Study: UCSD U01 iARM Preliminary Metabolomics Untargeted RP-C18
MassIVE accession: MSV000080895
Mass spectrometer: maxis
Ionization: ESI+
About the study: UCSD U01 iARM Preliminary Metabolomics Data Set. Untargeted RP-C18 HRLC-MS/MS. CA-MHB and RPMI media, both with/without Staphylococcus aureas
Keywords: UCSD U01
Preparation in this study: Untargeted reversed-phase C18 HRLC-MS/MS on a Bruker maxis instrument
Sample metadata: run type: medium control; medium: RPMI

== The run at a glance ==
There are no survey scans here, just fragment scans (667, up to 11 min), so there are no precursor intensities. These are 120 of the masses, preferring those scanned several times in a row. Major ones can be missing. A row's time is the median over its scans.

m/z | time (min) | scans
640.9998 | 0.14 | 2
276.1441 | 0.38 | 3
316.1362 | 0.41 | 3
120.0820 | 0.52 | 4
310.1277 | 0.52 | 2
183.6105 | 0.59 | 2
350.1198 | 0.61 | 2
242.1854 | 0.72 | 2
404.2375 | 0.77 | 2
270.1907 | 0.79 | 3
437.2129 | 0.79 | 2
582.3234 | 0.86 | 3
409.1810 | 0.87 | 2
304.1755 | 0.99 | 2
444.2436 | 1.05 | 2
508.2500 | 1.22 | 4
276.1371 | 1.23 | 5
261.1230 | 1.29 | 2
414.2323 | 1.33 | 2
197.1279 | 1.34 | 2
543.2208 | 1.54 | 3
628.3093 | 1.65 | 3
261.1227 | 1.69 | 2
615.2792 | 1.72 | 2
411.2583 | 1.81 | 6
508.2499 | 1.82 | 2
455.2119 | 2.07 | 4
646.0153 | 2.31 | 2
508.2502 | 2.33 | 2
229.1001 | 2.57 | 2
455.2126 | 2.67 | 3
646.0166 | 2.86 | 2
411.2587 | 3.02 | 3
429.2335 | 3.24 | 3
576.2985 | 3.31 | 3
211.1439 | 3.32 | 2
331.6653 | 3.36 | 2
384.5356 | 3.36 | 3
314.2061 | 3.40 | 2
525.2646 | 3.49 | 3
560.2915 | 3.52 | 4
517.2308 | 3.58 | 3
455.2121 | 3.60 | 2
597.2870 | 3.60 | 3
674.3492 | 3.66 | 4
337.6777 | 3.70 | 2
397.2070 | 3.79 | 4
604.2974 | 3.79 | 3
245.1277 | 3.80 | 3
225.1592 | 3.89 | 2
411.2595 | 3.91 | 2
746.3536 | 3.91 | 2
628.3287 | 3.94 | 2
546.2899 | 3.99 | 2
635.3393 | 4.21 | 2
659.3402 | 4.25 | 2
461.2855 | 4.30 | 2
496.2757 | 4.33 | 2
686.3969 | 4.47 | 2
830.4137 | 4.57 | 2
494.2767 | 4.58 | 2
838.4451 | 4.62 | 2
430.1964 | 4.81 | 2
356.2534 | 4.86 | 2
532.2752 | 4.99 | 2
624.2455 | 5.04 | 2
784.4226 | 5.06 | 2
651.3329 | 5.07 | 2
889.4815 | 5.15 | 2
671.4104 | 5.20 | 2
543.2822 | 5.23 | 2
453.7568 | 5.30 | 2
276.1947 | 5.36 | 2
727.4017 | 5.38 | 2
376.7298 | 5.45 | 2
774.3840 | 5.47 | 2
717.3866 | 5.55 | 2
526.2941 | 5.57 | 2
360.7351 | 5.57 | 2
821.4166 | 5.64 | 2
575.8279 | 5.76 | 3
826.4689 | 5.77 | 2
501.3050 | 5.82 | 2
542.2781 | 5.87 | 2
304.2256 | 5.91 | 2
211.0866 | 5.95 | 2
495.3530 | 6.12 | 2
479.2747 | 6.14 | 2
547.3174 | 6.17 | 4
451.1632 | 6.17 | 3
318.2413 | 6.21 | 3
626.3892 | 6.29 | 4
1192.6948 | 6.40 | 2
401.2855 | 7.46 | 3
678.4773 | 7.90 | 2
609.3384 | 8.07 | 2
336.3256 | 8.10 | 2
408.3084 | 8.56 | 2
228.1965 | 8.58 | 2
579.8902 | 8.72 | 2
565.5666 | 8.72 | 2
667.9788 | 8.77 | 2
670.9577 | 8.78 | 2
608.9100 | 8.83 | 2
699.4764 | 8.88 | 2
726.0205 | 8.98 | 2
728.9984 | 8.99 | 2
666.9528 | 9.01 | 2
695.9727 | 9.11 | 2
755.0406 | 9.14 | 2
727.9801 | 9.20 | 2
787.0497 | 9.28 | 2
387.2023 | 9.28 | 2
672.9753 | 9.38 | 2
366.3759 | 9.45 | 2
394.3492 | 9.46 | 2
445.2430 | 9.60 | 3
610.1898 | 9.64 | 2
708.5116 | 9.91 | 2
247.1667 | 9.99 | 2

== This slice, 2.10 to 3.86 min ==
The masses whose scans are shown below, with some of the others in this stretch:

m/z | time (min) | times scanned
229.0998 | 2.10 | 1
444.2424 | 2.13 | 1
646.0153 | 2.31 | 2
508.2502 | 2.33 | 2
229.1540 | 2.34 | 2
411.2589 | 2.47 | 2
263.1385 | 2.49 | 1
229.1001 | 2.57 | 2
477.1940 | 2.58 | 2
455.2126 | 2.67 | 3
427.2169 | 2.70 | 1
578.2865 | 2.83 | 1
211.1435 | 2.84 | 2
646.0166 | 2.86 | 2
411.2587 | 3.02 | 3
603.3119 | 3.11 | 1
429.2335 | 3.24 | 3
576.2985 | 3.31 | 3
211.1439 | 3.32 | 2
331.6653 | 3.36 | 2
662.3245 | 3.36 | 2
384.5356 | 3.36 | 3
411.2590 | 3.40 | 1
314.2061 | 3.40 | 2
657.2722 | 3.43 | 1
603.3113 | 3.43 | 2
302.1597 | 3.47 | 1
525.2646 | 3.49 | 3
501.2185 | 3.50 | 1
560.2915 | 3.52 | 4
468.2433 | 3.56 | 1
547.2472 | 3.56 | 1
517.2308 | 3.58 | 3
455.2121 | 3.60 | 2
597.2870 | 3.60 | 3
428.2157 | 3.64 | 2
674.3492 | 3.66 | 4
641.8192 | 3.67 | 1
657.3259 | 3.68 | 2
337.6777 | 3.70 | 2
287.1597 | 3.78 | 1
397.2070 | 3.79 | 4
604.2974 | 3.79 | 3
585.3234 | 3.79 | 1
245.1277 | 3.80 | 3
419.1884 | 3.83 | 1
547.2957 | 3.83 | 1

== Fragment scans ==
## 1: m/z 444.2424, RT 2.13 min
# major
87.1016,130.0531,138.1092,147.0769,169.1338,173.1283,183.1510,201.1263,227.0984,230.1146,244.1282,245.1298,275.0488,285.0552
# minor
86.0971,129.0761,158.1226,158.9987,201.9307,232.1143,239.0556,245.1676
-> Small ions: 86.0971 C5H12N+.

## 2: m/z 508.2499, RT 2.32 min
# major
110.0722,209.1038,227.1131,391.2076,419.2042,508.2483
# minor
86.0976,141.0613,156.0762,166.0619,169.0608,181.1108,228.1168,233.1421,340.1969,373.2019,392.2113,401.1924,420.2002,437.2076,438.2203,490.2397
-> C22H34N7O7+; most likely C22H33N7O7 as [M+H]+. No structure assigned.
Annotated peaks:
  86.0976 = C5H12N+
  110.0722 = C5H8N3+
  156.0762 = C6H10N3O2+
  166.0619 = C7H8N3O2+
  169.0608 = C7H9N2O3+
  233.1421 = C12H17N4O+
  401.1924 = C19H25N6O4+
  419.2042 = C19H27N6O5+ loss of C3H7NO2
  420.2002 = C18H26N7O5+ loss of C4H8O2
  437.2076 = C20H29N4O7+ loss of C2H5N3
  490.2397 = C22H32N7O6+ loss of H2O
  508.2483 = C22H34N7O7+ (precursor)
Ranked candidates for C22H33N7O7 [M+H]+:
  CC(C)CC(NC(=O)CNC(=O)C1CCC(=O)N1)C(=O)NC(Cc1cnc[nH]1)C(=O)NC(C)C(=O)O (in silico), p=12%
  CCC(C)C(NC(=O)CNC(=O)C1CCC(=O)N1)C(=O)NC(Cc1cnc[nH]1)C(=O)NC(C)C(=O)O (in silico), p=7%
  none of these, p=81%

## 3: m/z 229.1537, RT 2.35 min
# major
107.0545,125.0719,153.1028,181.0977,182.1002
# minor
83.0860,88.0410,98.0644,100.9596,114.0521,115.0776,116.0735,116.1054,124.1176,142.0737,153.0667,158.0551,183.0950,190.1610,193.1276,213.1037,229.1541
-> Best ion formula, uncertain: C11H21N2O3+. May be an in-source fragment.
Annotated peaks:
  83.0860 = C6H11+
  88.0410 = C3H6NO2+
  115.0776 = C6H11O2+
  125.0719 = C6H9N2O+
  153.1028 = C8H13N2O+ loss of C3H8O2
  181.0977 = C9H13N2O2+
  229.1541 = C11H21N2O3+ (precursor)

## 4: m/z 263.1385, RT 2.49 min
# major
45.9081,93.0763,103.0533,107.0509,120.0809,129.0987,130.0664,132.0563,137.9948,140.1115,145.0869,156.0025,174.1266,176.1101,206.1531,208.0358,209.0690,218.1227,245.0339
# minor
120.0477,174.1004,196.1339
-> Best ion formula, uncertain: C14H19N2O3+. A better scan would help confirm this.
Annotated peaks:
  103.0533 = C8H7+
  107.0509 = C7H7O+
  120.0809 = C8H10N+
  130.0664 = C9H8N+
  145.0869 = C7H13O3+
  174.1266 = C12H16N+ loss of C2H3NO3
  196.1339 = C11H18NO2+ loss of C3HNO

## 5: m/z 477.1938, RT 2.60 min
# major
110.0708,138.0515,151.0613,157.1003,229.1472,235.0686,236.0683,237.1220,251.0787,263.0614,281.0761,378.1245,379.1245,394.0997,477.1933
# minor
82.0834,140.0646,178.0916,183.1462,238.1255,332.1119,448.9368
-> C20H30N4NaO8+; most likely C20H30N4O8 as [M+Na]+. No structure assigned. A better scan would help confirm this.
Annotated peaks:
  183.1462 = C8H20N2NaO+
  229.1472 = C13H17N4+
  378.1245 = C15H21N3NaO7+ loss of C5H9NO
  477.1933 = C20H30N4NaO8+ (precursor)
Ranked candidates for C20H30N4O8 [M+Na]+:
  CC(C)C(NC(=O)C1CCCN1C(=O)C(CCC(=O)O)NC(=O)C1CCC(=O)N1)C(=O)O (in silico), p=18%
  none of these, p=82%

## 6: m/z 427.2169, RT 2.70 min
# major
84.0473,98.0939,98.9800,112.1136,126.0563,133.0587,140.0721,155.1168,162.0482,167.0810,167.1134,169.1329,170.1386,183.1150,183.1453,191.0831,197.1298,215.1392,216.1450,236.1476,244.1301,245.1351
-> Best ion formula, uncertain: C19H31N4O7+. A better scan would help confirm this.
Annotated peaks:
  112.1136 = C7H14N+
  126.0563 = C6H8NO2+
  140.0721 = C7H10NO2+
  155.1168 = C8H15N2O+
  167.0810 = C8H11N2O2+
  167.1134 = C4H15N4O3+
  169.1329 = C9H17N2O+
  183.1150 = C9H15N2O2+
  191.0831 = C10H11N2O2+
  197.1298 = C10H17N2O2+
  215.1392 = C10H19N2O3+
  236.1476 = C10H22NO5+
  244.1301 = C10H18N3O4+

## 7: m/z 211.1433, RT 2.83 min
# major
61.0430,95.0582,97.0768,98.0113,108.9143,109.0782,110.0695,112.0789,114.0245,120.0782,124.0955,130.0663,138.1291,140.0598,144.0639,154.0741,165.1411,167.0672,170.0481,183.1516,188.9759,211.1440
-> Best ion formula, uncertain: C11H19N2O2+. A better scan would help confirm this.
Annotated peaks:
  97.0768 = C5H9N2+
  109.0782 = C6H9N2+
  130.0663 = C9H8N+
  138.1291 = C9H16N+ loss of C2H3NO2
  165.1411 = C10H17N2+ loss of CH2O2
  183.1516 = C10H19N2O+ loss of CO
  211.1440 = C11H19N2O2+ (precursor)

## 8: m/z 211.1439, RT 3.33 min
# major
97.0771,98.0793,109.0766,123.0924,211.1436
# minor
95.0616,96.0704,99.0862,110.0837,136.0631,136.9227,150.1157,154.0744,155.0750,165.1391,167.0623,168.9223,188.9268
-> C11H19N2O2+; most likely C11H18N2O2 as [M+H]+. No structure assigned. A better scan would help confirm this.
Annotated peaks:
  95.0616 = C5H7N2+
  97.0771 = C5H9N2+
  109.0766 = C6H9N2+
  123.0924 = C7H11N2+ loss of C4H8O2
  165.1391 = C10H17N2+ loss of CH2O2
  211.1436 = C11H19N2O2+ (precursor)
Ranked candidates for C11H18N2O2 [M+H]+:
  3-ethyl-4-[(3-methylimidazol-4-yl)methyl]oxolan-2-ol, CCC1C(Cc2cncn2C)COC1O, p=13%
  none of these, p=87%

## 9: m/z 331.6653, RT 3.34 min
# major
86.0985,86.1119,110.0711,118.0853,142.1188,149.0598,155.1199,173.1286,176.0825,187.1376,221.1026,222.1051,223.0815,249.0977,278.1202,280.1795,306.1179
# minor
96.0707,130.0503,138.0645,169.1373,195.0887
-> Small ions: 118.0853 C5H12NO2+, 86.0985 C5H12N+.

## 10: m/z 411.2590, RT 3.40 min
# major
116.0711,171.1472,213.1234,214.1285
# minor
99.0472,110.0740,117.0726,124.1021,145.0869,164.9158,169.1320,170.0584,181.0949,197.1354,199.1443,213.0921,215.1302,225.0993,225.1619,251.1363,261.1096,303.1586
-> C20H35N4O5+; most likely C20H34N4O5 as [M+H]+. No structure assigned.
Annotated peaks:
  116.0711 = C5H10NO2+
  145.0869 = C7H13O3+
  181.0949 = C4H13N4O4+
  199.1443 = C10H19N2O2+
  213.0921 = C14H13O2+
  213.1234 = C10H17N2O3+
  225.0993 = C9H13N4O3+
  251.1363 = C8H19N4O5+
  303.1586 = C18H23O4+
Ranked candidates for C20H34N4O5 [M+H]+:
  CC(C)C(N)C(=O)NC(C(=O)N1CCCC1C(=O)N1CCCC1C(=O)O)C(C)C, p=48%
  none of these, p=52%

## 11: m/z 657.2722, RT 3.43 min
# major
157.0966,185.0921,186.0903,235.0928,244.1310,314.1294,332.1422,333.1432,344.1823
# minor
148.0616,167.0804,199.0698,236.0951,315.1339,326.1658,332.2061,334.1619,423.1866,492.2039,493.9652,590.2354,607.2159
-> C27H41N6O13+; most likely C27H40N6O13 as [M+H]+. No structure assigned. A better scan would help confirm this.
Annotated peaks:
  157.0966 = C7H13N2O2+
  185.0921 = C8H13N2O3+
  244.1310 = C10H18N3O4+
  590.2354 = C23H36N5O13+ loss of C4H5N
Ranked candidates for C27H40N6O13 [M+H]+:
  CC(C)C(NC(=O)C(CC(=O)O)NC(=O)C1CCC(=O)N1)C(=O)N1CCCC1C(=O)NC(CO)C(=O)NC(CCC(=O)O)C(=O)O (in silico), p=16%
  none of these, p=84%

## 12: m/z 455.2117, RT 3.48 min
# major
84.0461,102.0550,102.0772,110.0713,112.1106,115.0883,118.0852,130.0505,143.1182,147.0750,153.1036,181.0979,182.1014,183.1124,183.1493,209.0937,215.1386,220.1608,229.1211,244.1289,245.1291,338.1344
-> Small ions: 118.0852 C5H12NO2+, 115.0883 C5H11N2O+, 112.1106 C7H14N+, 102.0550 C4H8NO2+, 84.0461 C4H6NO+.

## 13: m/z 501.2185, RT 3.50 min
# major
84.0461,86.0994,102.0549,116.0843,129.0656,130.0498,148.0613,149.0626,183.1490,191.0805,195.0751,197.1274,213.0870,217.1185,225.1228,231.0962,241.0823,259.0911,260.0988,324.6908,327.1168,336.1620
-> Small ions: 102.0549 C4H8NO2+, 84.0461 C4H6NO+.

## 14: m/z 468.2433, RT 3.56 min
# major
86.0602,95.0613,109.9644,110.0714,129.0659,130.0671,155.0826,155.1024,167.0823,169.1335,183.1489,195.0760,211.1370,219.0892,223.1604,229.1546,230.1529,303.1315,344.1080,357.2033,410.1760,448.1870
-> Small ions: 95.0613 C5H7N2+, 86.0602 C4H8NO+.

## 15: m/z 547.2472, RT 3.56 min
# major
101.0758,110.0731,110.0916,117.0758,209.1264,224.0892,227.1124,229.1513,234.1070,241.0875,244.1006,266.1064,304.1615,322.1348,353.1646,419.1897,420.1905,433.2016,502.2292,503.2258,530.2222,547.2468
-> Best ion formula, uncertain: C23H36N6NaO8+. This ion alone may not settle the call.
Annotated peaks:
  229.1513 = C9H22N2NaO3+
  502.2292 = C22H33N5NaO7+ loss of CH3NO
  530.2222 = C23H33N5NaO8+ loss of NH3
  547.2468 = C23H36N6NaO8+ (precursor)

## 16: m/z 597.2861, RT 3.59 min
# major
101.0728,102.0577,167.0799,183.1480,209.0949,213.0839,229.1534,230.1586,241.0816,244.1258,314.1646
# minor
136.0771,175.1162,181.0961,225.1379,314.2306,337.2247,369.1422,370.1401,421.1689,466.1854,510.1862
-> C26H41N6O10+; most likely C26H40N6O10 as [M+H]+. No structure assigned. A better scan would help confirm this.
Annotated peaks:
  101.0728 = C4H9N2O+
  136.0771 = C8H10NO+
  213.0839 = C4H13N4O6+
  229.1534 = C11H21N2O3+
  244.1258 = C5H18N5O6+
  314.2306 = C17H32NO4+
  369.1422 = C15H21N4O7+
  370.1401 = C14H20N5O7+
  466.1854 = C21H28N3O9+
  510.1862 = C21H28N5O10+ loss of C5H13N

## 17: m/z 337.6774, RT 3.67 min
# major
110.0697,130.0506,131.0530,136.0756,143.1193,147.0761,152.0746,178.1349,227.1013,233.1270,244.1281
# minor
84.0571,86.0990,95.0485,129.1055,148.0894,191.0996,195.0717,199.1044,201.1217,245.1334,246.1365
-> No annotation.

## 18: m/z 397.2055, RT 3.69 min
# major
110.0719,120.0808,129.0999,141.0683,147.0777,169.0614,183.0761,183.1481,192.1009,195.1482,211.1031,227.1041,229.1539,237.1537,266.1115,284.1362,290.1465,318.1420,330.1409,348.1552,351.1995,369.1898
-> Best ion formula, uncertain: C18H29N4O6+. A better scan would help confirm this.
Annotated peaks:
  110.0719 = C5H8N3+
  120.0808 = C8H10N+
  147.0777 = C5H11N2O3+
  169.0614 = C7H9N2O3+
  183.0761 = C8H11N2O3+
  183.1481 = C10H19N2O+
  195.1482 = C11H19N2O+
  211.1031 = C5H15N4O5+
  227.1041 = C10H15N2O4+
  229.1539 = C11H21N2O3+
  266.1115 = C12H16N3O4+
  348.1552 = C17H22N3O5+
Ranked candidates for C18H28N4O6 [M+H]+:
  CCC(C)C(NC(=O)C1CCCN1C(=O)CNC(=O)C1CCC(=O)N1)C(=O)O (in silico), p=8%
  CC(C)CC(NC(=O)C1CCCN1C(=O)CNC(=O)C1CCC(=O)N1)C(=O)O (in silico), p=4%
  none of these, p=88%

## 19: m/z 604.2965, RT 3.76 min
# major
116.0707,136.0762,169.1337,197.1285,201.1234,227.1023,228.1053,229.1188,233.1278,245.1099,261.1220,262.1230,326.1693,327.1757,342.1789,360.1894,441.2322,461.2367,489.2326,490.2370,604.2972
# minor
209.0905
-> [M+H]+ of C29H41N5O9; probably beta-casochemotide-1, CC(C)C(NC(=O)C1CCCN1C(=O)C(N)Cc1ccc(O)cc1)C(=O)NC(CCC(=O)O)C(=O)N1CCCC1C(=O)O or a near isomer.
Annotated peaks:
  116.0707 = C5H10NO2+
  136.0762 = C8H10NO+
  169.1337 = C9H17N2O+
  197.1285 = C10H17N2O2+
  201.1234 = C9H17N2O3+
  227.1023 = C10H15N2O4+
  229.1188 = C10H17N2O4+
  461.2367 = C23H33N4O6+
  489.2326 = C24H33N4O7+
  604.2972 = C29H42N5O9+ (precursor)

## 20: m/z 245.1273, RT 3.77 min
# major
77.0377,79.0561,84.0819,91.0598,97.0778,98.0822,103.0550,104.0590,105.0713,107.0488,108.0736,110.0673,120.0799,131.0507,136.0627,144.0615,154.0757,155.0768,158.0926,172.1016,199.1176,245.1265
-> C14H17N2O2+; most likely C14H16N2O2 as [M+H]+. No structure assigned.
Annotated peaks:
  77.0377 = C6H5+
  79.0561 = C6H7+
  84.0819 = C5H10N+
  97.0778 = C5H9N2+
  103.0550 = C8H7+
  105.0713 = C8H9+
  107.0488 = C7H7O+
  120.0799 = C8H10N+
  131.0507 = C9H7O+
  245.1265 = C14H17N2O2+ (precursor)

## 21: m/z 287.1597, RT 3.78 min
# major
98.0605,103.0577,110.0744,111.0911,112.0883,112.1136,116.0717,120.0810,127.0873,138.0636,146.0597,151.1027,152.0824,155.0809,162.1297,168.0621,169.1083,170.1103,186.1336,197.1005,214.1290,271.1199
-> Small ions: 116.0717 C5H10NO2+, 112.1136 C7H14N+.

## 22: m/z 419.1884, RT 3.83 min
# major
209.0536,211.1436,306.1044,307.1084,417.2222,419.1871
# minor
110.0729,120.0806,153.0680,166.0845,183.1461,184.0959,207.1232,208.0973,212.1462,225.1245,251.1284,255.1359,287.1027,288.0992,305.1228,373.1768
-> C18H28N4NaO6+; most likely C18H28N4O6 as [M+Na]+. No structure assigned.
Annotated peaks:
  183.1461 = C8H20N2NaO+
  306.1044 = C12H17N3NaO5+
  419.1871 = C18H28N4NaO6+ (precursor)
Ranked candidates for C18H28N4O6 [M+Na]+:
  CCC(C)C(NC(=O)C1CCCN1C(=O)CNC(=O)C1CCC(=O)N1)C(=O)O (in silico), p=15%
  CC(C)CC(NC(=O)C1CCCN1C(=O)CNC(=O)C1CCC(=O)N1)C(=O)O (in silico), p=5%
  none of these, p=80%

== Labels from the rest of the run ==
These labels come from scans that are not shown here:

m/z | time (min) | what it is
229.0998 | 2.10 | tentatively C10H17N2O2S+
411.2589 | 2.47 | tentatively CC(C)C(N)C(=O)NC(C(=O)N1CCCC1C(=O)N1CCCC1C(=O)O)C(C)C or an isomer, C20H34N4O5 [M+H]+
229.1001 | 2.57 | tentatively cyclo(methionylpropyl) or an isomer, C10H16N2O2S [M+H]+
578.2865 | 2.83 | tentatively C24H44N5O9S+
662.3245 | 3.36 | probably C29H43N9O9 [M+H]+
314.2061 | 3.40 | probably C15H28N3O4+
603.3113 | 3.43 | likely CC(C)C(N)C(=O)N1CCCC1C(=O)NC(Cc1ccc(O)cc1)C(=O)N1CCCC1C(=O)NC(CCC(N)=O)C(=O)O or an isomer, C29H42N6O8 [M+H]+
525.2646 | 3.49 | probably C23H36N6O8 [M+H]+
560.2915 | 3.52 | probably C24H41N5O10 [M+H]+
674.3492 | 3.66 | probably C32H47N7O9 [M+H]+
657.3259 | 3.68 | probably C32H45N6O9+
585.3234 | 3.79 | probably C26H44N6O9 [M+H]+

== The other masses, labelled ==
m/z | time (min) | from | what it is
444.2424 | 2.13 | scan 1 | not assigned
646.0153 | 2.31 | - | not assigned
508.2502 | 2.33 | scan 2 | probably C22H33N7O7 [M+H]+
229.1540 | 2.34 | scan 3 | tentatively C11H21N2O3+
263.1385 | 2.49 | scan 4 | tentatively C14H19N2O3+
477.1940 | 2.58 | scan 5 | probably C20H30N4O8 [M+Na]+
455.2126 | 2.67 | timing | probably [M+H]+ of the molecule that gives 477.1940 (C20H30N4O8)
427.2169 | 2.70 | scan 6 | tentatively C19H31N4O7+
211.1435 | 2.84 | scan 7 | tentatively C11H19N2O2+
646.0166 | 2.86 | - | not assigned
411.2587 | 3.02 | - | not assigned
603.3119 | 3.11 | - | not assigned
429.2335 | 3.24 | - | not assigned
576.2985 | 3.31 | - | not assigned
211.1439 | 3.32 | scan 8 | probably C11H18N2O2 [M+H]+
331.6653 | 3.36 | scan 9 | not assigned
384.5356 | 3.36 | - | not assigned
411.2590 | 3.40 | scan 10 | probably C20H34N4O5 [M+H]+
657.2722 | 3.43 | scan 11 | probably C27H40N6O13 [M+H]+
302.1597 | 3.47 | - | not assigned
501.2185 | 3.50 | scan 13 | not assigned
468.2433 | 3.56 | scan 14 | not assigned
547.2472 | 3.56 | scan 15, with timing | probably [M+Na]+ of the molecule that gives 525.2646 (C23H36N6O8)
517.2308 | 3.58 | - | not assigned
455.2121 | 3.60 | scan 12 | not assigned
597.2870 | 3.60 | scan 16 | probably C26H40N6O10 [M+H]+
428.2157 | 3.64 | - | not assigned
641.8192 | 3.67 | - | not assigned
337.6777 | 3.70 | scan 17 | not assigned
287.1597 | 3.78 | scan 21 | not assigned
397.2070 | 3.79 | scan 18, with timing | probably [M+H]+ of the molecule that gives 419.1884 (C18H28N4O6)
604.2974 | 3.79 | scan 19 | likely beta-casochemotide-1 or an isomer, C29H41N5O9 [M+H]+
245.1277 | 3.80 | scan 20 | probably C14H16N2O2 [M+H]+
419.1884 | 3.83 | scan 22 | probably C18H28N4O6 [M+Na]+
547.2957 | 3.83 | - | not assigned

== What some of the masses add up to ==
- At 2.58 min, 2 masses probably come from one molecule, C20H30N4O8: 477.1940 [M+Na]+ and 455.2126 [M+H]+.
- At 3.49 min, 2 masses probably come from one molecule, C23H36N6O8: 525.2646 [M+H]+ and 547.2472 [M+Na]+.
- At 3.83 min, 2 masses probably come from one molecule, C18H28N4O6: 419.1884 [M+Na]+ and 397.2070 [M+H]+.